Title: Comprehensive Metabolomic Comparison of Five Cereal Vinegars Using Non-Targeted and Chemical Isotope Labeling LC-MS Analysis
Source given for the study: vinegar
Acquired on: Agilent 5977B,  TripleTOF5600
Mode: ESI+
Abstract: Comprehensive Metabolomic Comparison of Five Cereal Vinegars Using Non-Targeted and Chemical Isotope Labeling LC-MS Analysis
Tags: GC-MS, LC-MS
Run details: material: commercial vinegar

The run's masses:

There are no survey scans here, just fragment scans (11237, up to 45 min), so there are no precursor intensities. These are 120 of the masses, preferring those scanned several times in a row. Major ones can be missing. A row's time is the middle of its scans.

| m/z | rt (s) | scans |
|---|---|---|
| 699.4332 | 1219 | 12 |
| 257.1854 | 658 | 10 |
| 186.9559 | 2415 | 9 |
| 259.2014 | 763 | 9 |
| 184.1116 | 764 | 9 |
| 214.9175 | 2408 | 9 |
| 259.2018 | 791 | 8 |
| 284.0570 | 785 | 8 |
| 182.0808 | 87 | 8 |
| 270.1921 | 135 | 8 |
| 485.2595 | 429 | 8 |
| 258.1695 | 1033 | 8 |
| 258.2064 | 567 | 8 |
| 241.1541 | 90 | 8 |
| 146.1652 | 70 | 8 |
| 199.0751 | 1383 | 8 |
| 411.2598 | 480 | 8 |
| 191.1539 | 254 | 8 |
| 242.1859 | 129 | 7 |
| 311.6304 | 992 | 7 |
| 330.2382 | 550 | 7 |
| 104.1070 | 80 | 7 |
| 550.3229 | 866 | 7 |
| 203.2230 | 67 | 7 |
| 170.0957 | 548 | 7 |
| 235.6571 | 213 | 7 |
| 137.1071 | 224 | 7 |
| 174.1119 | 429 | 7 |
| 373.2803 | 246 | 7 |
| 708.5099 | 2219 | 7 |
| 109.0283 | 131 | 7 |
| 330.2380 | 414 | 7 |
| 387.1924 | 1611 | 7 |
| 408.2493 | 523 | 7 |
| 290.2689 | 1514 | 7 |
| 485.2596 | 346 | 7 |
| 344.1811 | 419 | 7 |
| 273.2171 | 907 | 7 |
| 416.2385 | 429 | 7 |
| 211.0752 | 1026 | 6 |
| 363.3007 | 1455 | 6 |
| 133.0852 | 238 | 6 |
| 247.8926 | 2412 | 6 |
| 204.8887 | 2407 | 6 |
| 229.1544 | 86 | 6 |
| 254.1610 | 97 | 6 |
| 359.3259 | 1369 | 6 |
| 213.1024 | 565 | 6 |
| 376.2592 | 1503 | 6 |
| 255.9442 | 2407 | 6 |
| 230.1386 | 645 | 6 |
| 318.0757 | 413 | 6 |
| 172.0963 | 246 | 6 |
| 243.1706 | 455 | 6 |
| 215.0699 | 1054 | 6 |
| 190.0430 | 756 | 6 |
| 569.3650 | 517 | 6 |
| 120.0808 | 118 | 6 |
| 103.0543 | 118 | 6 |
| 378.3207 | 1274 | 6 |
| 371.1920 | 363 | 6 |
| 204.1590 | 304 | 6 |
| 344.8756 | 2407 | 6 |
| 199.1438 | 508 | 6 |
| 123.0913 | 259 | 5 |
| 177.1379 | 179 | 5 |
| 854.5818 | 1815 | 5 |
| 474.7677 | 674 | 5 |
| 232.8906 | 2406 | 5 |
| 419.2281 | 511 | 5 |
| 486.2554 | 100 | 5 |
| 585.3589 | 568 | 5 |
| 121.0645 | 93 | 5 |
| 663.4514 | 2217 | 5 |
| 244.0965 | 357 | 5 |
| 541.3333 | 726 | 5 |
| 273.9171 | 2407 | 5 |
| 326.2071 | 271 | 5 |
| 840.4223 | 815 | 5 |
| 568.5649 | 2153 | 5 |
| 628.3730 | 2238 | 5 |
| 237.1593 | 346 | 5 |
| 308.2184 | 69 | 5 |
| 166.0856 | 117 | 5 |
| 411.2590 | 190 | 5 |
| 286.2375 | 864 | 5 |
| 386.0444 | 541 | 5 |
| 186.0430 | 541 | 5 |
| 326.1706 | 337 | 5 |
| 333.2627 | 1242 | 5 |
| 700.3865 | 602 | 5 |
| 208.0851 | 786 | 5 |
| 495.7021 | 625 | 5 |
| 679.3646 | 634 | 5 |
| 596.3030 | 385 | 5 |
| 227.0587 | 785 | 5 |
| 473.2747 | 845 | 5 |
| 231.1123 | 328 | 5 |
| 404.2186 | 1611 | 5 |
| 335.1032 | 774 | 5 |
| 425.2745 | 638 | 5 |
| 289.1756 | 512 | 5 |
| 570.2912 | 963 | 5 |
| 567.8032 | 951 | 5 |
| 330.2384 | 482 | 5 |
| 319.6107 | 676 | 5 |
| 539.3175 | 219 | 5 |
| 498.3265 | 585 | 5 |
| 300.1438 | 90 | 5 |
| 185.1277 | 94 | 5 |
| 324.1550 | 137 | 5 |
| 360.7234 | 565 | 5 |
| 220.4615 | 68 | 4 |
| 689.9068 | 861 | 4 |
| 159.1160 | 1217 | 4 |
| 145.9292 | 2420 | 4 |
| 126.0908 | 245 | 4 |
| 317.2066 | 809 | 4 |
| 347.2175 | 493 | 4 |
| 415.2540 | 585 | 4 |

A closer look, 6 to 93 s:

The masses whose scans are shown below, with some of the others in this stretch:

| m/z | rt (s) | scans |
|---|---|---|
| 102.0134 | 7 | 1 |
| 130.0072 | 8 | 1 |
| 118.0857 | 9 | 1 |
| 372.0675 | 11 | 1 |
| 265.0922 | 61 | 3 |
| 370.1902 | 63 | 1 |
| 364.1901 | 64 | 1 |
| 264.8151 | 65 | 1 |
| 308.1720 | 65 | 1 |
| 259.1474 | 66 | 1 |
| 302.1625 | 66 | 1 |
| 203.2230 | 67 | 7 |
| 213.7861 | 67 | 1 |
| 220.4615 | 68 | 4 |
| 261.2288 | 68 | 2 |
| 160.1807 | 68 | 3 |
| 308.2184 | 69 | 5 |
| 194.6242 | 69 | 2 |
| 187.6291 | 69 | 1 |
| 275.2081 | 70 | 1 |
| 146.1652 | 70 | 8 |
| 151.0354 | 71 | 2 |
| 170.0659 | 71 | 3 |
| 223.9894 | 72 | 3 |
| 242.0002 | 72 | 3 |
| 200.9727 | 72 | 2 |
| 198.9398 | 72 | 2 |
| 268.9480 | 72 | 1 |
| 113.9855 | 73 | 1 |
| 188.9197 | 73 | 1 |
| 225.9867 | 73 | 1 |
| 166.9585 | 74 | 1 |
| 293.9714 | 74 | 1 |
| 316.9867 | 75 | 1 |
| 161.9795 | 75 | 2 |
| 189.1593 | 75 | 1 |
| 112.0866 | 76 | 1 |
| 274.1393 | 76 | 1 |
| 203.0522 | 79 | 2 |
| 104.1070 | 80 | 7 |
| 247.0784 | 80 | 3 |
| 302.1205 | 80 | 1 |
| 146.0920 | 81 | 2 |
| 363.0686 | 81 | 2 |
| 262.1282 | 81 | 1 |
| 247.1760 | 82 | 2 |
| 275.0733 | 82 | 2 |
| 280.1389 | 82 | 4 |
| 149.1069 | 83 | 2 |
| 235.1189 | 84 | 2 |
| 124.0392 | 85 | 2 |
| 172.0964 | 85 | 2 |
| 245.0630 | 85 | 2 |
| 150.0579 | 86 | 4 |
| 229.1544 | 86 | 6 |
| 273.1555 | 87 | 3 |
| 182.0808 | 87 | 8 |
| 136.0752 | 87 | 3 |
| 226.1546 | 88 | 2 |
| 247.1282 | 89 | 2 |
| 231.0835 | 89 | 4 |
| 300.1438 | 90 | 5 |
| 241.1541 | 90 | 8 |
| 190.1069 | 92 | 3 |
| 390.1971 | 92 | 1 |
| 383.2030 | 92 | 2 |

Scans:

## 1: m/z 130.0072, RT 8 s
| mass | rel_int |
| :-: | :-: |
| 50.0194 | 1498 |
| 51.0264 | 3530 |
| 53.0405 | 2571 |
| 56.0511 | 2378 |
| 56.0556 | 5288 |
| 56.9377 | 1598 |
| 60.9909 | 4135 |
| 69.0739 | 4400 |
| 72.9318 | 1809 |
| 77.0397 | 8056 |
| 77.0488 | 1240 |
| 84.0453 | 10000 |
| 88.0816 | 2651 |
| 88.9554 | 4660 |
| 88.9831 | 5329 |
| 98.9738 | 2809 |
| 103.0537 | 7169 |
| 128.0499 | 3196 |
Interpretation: Formula: undetermined. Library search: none.

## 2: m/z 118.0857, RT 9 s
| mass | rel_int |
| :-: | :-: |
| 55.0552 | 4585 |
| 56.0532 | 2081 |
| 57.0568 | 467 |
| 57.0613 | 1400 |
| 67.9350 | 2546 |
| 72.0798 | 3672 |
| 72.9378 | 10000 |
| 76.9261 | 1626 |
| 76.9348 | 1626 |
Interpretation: Composition C5H12NO2+; not identified further. Much of the strong signal is not assigned to this ion.

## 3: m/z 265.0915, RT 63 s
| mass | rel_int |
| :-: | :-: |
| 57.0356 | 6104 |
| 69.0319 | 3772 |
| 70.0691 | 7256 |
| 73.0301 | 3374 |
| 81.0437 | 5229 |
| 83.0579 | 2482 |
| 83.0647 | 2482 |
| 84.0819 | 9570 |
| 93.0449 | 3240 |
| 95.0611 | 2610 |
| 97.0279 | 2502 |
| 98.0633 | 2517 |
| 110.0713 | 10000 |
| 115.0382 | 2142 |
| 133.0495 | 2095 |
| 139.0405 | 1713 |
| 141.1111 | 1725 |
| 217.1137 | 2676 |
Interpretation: Neutral losses: C5H8O4 to 133.0495. Small ions: 95.0611 C5H7N2+, 93.0449 C5H5N2+, 84.0819 C5H10N+. Commonly read as 84.0819 (lysine or pipecolate immonium), though other structures fit. Formula: undetermined. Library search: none.

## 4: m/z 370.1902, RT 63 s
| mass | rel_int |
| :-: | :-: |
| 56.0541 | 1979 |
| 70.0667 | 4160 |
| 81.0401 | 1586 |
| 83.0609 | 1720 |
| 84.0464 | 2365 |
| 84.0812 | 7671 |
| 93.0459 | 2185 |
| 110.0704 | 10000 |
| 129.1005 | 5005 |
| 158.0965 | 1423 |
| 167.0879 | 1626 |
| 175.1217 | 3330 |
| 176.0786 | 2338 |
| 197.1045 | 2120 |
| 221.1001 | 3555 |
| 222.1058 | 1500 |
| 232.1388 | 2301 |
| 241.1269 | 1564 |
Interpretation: Small ions: 158.0965 C11H12N+, 84.0812 C5H10N+, 83.0609 C4H7N2+. Commonly read as 84.0812 (lysine or pipecolate immonium), though other structures fit. Formula: undetermined. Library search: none.

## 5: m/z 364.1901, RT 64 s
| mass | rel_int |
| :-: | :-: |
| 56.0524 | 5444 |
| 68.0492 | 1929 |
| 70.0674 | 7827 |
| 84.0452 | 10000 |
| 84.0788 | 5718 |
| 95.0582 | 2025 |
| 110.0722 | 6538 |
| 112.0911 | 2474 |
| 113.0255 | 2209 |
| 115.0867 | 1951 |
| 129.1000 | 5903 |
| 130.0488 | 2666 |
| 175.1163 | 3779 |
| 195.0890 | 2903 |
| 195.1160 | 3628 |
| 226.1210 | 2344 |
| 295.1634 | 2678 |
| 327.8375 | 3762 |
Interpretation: Small ions: 115.0867 C5H11N2O+, 84.0452 C4H6NO+, 68.0492 C4H6N+. Commonly read as 84.0452 (glutamate or glutamine fragment), though other structures fit. Formula: undetermined. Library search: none.

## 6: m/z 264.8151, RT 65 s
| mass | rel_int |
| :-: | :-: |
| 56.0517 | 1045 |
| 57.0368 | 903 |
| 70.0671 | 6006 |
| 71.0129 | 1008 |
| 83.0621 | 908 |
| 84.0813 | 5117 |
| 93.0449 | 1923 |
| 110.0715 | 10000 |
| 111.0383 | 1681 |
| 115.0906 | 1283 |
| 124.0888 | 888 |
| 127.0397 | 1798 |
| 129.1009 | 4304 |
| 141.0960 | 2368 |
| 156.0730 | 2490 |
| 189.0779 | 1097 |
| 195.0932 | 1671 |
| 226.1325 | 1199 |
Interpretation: Formula: undetermined. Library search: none.

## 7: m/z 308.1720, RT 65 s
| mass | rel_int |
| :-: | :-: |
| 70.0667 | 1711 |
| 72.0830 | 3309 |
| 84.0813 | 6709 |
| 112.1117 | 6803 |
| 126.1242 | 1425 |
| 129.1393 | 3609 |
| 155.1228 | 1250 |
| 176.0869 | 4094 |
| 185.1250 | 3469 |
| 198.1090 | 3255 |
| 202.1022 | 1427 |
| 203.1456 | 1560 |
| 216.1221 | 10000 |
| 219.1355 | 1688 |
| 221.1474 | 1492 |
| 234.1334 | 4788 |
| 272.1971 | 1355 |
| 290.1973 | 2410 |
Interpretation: Neutral losses: HCl to 272.1971. Small ions: 129.1393 C7H17N2+, 112.1117 C7H14N+, 84.0813 C5H10N+. Commonly read as 84.0813 (lysine or pipecolate immonium), though other structures fit. Formula: undetermined. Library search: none.

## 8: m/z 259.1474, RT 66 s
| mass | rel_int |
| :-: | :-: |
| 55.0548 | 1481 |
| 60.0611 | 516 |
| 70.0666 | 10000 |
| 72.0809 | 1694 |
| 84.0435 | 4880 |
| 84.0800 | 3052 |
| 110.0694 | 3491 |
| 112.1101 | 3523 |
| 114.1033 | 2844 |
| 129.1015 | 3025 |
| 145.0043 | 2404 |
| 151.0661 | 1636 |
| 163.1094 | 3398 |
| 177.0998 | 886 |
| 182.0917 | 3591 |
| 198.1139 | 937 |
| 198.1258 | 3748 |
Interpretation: Small ions: 84.0800 C5H10N+, 72.0809 C4H10N+, 55.0548 C4H7+. Commonly read as 84.0800 (lysine or pipecolate immonium), though other structures fit. Formula: undetermined. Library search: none.

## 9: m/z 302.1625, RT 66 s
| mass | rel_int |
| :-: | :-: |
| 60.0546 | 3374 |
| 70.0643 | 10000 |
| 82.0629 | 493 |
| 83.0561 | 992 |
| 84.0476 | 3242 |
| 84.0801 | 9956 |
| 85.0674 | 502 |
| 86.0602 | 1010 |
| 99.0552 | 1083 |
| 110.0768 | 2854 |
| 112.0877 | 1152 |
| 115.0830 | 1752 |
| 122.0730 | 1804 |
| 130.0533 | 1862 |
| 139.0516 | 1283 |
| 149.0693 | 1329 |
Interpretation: Small ions: 99.0552 C4H7N2O+, 86.0602 C4H8NO+, 84.0801 C5H10N+, 70.0643 C4H8N+. Commonly read as 84.0801 (lysine or pipecolate immonium), 70.0643 (proline immonium), though other structures fit. Formula: undetermined. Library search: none.

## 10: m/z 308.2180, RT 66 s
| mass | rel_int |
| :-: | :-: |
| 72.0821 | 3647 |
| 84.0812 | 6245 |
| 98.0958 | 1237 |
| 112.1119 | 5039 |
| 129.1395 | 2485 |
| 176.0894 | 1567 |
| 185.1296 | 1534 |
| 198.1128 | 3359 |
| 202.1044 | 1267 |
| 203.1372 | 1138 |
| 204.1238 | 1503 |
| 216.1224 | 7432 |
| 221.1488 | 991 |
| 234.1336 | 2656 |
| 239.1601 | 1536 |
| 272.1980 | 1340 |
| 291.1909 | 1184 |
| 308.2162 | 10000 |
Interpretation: Ion C13H30N3O5+, likely [M+H]+ of C13H29N3O5; structure open. Confidence 0.94. Likely class: Organooxygen compounds.
Annotated peaks: 84.0812: C5H10N+; 98.0958: C6H12N+; 112.1119: C7H14N+; 129.1395: C7H17N2+; 198.1128: C10H16NO3+; 204.1238: C9H18NO4+; 216.1224: C10H18NO4+; 221.1488: C9H21N2O4+; 234.1336: C10H20NO5+; 239.1601: C9H23N2O5+; 272.1980: C13H26N3O3+; 291.1909: C13H27N2O5+; 308.2162: precursor

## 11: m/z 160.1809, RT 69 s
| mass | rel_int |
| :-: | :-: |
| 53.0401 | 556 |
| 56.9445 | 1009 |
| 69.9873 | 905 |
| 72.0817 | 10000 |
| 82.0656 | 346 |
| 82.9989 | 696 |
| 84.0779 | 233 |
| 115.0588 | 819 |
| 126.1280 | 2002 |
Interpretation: Composition C8H22N3+; not identified further. Confidence 1.00. Likely class: Organonitrogen compounds.
Annotated peaks: 72.0817: C4H10N+

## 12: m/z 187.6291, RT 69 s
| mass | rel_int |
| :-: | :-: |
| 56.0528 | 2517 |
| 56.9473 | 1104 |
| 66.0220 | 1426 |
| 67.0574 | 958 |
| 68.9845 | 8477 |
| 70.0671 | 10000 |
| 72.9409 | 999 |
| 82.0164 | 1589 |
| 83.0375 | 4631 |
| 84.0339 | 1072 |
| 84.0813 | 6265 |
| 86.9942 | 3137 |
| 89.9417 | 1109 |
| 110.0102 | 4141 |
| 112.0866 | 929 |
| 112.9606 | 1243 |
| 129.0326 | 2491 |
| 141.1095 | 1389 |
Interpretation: Formula: undetermined. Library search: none.

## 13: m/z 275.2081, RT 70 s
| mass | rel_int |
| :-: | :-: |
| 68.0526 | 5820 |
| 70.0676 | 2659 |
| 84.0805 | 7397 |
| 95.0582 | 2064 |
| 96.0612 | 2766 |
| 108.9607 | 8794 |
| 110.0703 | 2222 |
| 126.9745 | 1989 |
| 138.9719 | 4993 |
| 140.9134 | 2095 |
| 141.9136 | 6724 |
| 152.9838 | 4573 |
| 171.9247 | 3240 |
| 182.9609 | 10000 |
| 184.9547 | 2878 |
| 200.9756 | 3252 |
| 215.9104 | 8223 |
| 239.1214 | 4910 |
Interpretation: Small ions: 84.0805 C5H10N+. Commonly read as 84.0805 (lysine or pipecolate immonium), though other structures fit. Formula: undetermined. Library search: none.

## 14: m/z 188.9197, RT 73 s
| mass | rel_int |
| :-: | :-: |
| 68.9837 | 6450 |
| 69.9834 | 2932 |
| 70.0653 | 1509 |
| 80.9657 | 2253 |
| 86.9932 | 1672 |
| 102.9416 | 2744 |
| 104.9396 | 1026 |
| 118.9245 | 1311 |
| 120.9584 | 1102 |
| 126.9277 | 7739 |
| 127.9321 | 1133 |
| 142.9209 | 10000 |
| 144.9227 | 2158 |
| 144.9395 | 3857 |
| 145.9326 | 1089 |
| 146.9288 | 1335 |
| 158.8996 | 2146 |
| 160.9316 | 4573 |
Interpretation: Likely inorganic or metal-containing ion. Confidence 0.80.

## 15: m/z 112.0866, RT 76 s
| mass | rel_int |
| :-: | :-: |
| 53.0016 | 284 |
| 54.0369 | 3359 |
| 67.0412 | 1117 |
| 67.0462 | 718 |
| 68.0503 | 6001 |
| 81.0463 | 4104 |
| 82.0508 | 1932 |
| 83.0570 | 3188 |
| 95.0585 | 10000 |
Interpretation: [M+H]+ of Histamine (C5H9N3); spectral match. NCCc1c[nH]cn1. Belongs to Organic nitrogen compounds / Organonitrogen compounds.
Annotated peaks: 68.0503: C4H6N+

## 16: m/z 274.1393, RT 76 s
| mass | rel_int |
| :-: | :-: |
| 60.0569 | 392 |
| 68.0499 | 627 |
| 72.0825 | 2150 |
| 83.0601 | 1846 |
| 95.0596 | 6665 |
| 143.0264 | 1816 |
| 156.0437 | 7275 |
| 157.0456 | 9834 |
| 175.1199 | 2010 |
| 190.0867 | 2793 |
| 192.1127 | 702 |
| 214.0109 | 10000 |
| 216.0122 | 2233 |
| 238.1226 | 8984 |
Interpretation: Composition C11H20N3O5+; not identified further. This scan alone may not settle the call. Much of the strong signal is not assigned to this ion.

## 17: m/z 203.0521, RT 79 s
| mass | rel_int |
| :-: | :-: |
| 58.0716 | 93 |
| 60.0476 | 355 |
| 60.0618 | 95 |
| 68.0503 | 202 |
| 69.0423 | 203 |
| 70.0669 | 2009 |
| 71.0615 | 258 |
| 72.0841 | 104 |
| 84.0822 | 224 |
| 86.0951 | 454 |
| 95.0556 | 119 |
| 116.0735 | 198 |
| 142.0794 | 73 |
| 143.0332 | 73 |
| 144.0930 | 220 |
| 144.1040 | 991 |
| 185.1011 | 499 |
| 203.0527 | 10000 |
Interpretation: Formula: undetermined. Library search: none.

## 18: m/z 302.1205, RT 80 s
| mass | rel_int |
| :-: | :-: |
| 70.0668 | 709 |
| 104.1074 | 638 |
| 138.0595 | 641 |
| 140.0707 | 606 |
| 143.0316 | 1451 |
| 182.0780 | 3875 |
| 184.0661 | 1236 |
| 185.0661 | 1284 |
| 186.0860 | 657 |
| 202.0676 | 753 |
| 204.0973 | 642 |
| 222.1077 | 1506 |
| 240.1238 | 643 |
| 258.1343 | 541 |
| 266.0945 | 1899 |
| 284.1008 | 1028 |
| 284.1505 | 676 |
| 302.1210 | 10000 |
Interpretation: Composition C11H21NNaO7+; not identified further. Another ion of the same compound would help confirm this.

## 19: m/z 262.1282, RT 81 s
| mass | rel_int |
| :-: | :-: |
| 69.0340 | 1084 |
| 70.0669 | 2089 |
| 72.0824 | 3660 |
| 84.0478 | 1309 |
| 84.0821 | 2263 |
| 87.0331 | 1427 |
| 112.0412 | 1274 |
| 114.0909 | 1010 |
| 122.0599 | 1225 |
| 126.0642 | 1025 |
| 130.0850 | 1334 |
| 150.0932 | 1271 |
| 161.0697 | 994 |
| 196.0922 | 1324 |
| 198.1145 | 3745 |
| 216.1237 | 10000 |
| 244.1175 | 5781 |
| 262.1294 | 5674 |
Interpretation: Composition C11H20NO6+; not identified further. Another ion of the same compound would help confirm this.

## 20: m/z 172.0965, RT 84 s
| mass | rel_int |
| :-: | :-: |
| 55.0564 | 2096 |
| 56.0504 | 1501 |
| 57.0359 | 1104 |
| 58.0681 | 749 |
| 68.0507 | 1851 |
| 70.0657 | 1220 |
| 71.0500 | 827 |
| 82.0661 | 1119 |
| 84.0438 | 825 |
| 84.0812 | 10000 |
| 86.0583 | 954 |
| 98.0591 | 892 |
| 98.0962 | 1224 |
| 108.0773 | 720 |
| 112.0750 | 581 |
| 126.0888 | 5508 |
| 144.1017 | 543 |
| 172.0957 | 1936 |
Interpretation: Ion C8H14NO3+, likely [M+H]+ of C8H13NO3; structure open. Confidence 0.97.
Annotated peaks: 56.0504: C3H6N+; 70.0657: C4H8N+; 71.0500: C4H7O+; 82.0661: C5H8N+; 84.0438: C4H6NO+; 84.0812: C5H10N+; 98.0962: C6H12N+; 112.0750: C6H10NO+; 144.1017: C7H14NO2+; 172.0957: precursor

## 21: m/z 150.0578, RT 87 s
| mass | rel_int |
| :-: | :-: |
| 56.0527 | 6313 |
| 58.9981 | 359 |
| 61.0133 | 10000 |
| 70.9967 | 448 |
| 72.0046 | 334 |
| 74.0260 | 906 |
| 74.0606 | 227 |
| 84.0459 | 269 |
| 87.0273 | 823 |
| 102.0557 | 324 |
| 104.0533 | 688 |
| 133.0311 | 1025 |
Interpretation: Composition C5H12NO2S+; not identified further. This scan alone may not settle the call. Much of the strong signal is not assigned to this ion.

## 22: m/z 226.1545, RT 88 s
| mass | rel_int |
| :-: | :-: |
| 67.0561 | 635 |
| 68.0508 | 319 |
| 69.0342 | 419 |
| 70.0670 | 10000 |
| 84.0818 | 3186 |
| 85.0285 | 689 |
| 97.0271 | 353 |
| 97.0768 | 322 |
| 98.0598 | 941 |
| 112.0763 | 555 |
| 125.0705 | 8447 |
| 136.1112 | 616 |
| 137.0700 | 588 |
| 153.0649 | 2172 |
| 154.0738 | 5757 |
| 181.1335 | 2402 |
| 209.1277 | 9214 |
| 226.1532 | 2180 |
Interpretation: Ion C11H20N3O2+, likely [M+H]+ of C11H19N3O2; structure open. Confidence 0.82. Likely class: Carboxylic acids and derivatives.
Annotated peaks: 69.0342: C4H5O+; 84.0818: C5H10N+; 85.0285: C4H5O2+; 98.0598: C5H8NO+; 112.0763: C6H10NO+; 125.0705: C6H9N2O+; 154.0738: C7H10N2O2+•; 181.1335: C10H17N2O+; 209.1277: C11H17N2O2+; 226.1532: precursor

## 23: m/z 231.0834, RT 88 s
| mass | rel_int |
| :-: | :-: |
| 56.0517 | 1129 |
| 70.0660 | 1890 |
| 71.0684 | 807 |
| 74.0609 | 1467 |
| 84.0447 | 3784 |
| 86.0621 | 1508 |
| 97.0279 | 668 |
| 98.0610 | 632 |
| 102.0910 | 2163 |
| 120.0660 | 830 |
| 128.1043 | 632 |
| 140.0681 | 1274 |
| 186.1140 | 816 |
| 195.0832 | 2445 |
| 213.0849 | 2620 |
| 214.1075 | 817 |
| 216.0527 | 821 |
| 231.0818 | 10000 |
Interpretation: Formula: undetermined. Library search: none.

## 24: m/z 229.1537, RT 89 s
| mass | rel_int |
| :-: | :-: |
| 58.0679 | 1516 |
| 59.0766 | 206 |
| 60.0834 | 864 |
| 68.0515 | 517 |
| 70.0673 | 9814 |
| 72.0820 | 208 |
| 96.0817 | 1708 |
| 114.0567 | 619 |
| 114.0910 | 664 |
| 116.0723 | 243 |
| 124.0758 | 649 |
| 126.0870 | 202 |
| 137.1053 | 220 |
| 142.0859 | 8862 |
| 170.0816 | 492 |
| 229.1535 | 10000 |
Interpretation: Composition C11H21N2O3+; not identified further. This scan alone may not settle the call.

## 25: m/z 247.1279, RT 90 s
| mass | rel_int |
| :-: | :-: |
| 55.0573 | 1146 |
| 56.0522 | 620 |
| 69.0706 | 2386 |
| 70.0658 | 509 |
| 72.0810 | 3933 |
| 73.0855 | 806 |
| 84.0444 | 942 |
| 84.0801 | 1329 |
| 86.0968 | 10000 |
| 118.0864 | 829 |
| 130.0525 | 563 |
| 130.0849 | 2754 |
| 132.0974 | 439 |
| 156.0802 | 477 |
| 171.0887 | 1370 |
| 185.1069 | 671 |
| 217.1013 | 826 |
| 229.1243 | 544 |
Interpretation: Ion C10H19N2O5+, likely [M+H]+ of C10H18N2O5; structure open. Confidence 0.99.
Annotated peaks: 69.0706: C5H9+; 70.0658: C4H8N+; 72.0810: C4H10N+; 84.0444: C4H6NO+; 84.0801: C5H10N+; 86.0968: C5H12N+; 118.0864: C5H12NO2+

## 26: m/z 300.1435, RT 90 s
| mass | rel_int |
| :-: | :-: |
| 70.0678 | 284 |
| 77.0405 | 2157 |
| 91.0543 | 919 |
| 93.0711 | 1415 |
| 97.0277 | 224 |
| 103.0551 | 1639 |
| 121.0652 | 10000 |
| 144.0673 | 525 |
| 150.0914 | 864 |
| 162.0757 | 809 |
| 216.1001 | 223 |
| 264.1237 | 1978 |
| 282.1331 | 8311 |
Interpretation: Ion C14H22NO6+, likely [M+H]+ of C14H21NO6; structure open. Confidence 0.96.
Annotated peaks: 91.0543: C7H7+; 93.0711: C7H9+; 103.0551: C8H7+; 121.0652: C8H9O+; 150.0914: C9H12NO+; 162.0757: C6H12NO4+; 264.1237: C14H18NO4+; 282.1331: C14H20NO5+
Chance of each structure for C14H21NO6 [M+H]+: Oc1ccc(CCNCC2(O)OCC(O)C(O)C2O)cc1 (in silico) (6%); OCC1OC(O)(CNCCc2ccc(O)cc2)C(O)C1O (in silico) (5%); other (89%)

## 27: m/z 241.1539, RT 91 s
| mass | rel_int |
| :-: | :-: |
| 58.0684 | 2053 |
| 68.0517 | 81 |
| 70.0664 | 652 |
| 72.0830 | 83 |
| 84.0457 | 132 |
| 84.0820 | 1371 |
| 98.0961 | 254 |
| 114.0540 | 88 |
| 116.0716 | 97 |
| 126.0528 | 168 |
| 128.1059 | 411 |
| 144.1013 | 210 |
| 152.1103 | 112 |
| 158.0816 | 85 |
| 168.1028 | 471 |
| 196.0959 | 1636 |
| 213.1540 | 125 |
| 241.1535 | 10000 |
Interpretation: Tentative composition C12H21N2O3+. The call may need more than this one scan. Confidence 0.81.
Annotated peaks: 70.0664: C4H8N+; 84.0820: C5H10N+; 98.0961: C6H12N+; 116.0716: C5H10NO2+; 144.1013: C7H14NO2+; 158.0816: C7H12NO3+; 168.1028: C9H14NO2+; 196.0959: C10H14NO3+; 241.1535: precursor

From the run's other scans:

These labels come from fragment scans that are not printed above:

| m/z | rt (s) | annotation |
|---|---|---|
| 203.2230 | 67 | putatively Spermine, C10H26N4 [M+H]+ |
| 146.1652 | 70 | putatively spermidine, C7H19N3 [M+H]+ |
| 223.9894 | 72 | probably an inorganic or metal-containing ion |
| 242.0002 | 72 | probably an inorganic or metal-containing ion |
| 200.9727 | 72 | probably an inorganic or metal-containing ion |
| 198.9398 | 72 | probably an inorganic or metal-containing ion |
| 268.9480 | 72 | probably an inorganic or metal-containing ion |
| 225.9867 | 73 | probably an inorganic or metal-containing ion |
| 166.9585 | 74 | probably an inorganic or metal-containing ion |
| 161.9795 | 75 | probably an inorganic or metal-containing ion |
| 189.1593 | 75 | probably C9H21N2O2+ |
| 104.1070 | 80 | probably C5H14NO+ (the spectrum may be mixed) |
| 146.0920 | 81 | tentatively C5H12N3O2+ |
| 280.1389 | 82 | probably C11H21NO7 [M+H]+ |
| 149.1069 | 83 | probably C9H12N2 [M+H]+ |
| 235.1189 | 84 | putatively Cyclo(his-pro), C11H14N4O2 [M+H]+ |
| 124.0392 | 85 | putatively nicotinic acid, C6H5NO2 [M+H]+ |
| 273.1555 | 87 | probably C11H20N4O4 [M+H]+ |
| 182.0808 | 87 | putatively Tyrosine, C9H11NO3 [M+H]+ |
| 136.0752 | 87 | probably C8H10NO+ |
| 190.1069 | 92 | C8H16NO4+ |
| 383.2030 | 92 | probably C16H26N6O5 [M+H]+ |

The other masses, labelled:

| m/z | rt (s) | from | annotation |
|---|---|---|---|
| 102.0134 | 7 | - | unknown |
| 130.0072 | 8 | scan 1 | unknown |
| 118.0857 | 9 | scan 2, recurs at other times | probably C5H12NO2+ (the spectrum may be mixed) (perhaps background, or a peak's tail) |
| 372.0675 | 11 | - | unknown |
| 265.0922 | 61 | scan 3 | unknown |
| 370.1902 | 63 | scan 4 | unknown |
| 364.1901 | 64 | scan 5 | unknown |
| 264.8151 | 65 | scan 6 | unknown |
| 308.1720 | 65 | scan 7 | unknown |
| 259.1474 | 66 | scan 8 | unknown |
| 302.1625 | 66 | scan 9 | unknown |
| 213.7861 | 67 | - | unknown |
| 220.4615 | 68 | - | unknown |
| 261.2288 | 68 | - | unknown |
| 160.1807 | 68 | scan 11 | C8H22N3+ |
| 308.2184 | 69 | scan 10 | probably C13H29N3O5 [M+H]+ |
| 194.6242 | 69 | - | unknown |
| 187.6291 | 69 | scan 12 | unknown |
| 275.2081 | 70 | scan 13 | unknown |
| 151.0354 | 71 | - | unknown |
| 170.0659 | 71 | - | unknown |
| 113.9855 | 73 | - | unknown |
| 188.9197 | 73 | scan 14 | probably an inorganic or metal-containing ion |
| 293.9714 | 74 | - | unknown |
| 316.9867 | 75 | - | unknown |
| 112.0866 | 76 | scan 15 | putatively Histamine, C5H9N3 [M+H]+ |
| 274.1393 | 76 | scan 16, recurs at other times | probably C11H20N3O5+ (the spectrum may be mixed) (perhaps background, or a peak's tail) |
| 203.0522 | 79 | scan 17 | unknown |
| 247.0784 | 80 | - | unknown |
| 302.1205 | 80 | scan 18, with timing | probably [M+Na]+ of the molecule that gives 280.1389 (C11H21NO7) |
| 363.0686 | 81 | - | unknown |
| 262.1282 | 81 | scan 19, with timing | probably [M+H-H2O]+ of the molecule that gives 280.1389 (C11H21NO7) |
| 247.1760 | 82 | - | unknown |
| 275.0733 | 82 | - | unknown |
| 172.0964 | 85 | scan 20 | probably C8H13NO3 [M+H]+ |
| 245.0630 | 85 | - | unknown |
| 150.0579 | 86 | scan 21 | probably C5H12NO2S+ (the spectrum may be mixed) |
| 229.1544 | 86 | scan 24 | probably C11H21N2O3+ |
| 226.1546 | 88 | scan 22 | probably C11H19N3O2 [M+H]+ |
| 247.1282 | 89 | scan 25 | probably C10H18N2O5 [M+H]+ |
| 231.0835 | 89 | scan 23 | unknown |
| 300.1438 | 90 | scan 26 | probably C14H21NO6 [M+H]+ |
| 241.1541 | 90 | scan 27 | tentatively C12H21N2O3+ |
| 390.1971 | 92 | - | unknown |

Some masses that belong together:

- At 82 s, 3 masses probably come from one molecule, C11H21NO7: 280.1389 [M+H]+, 302.1205 [M+Na]+ and 262.1282 [M+H-H2O]+.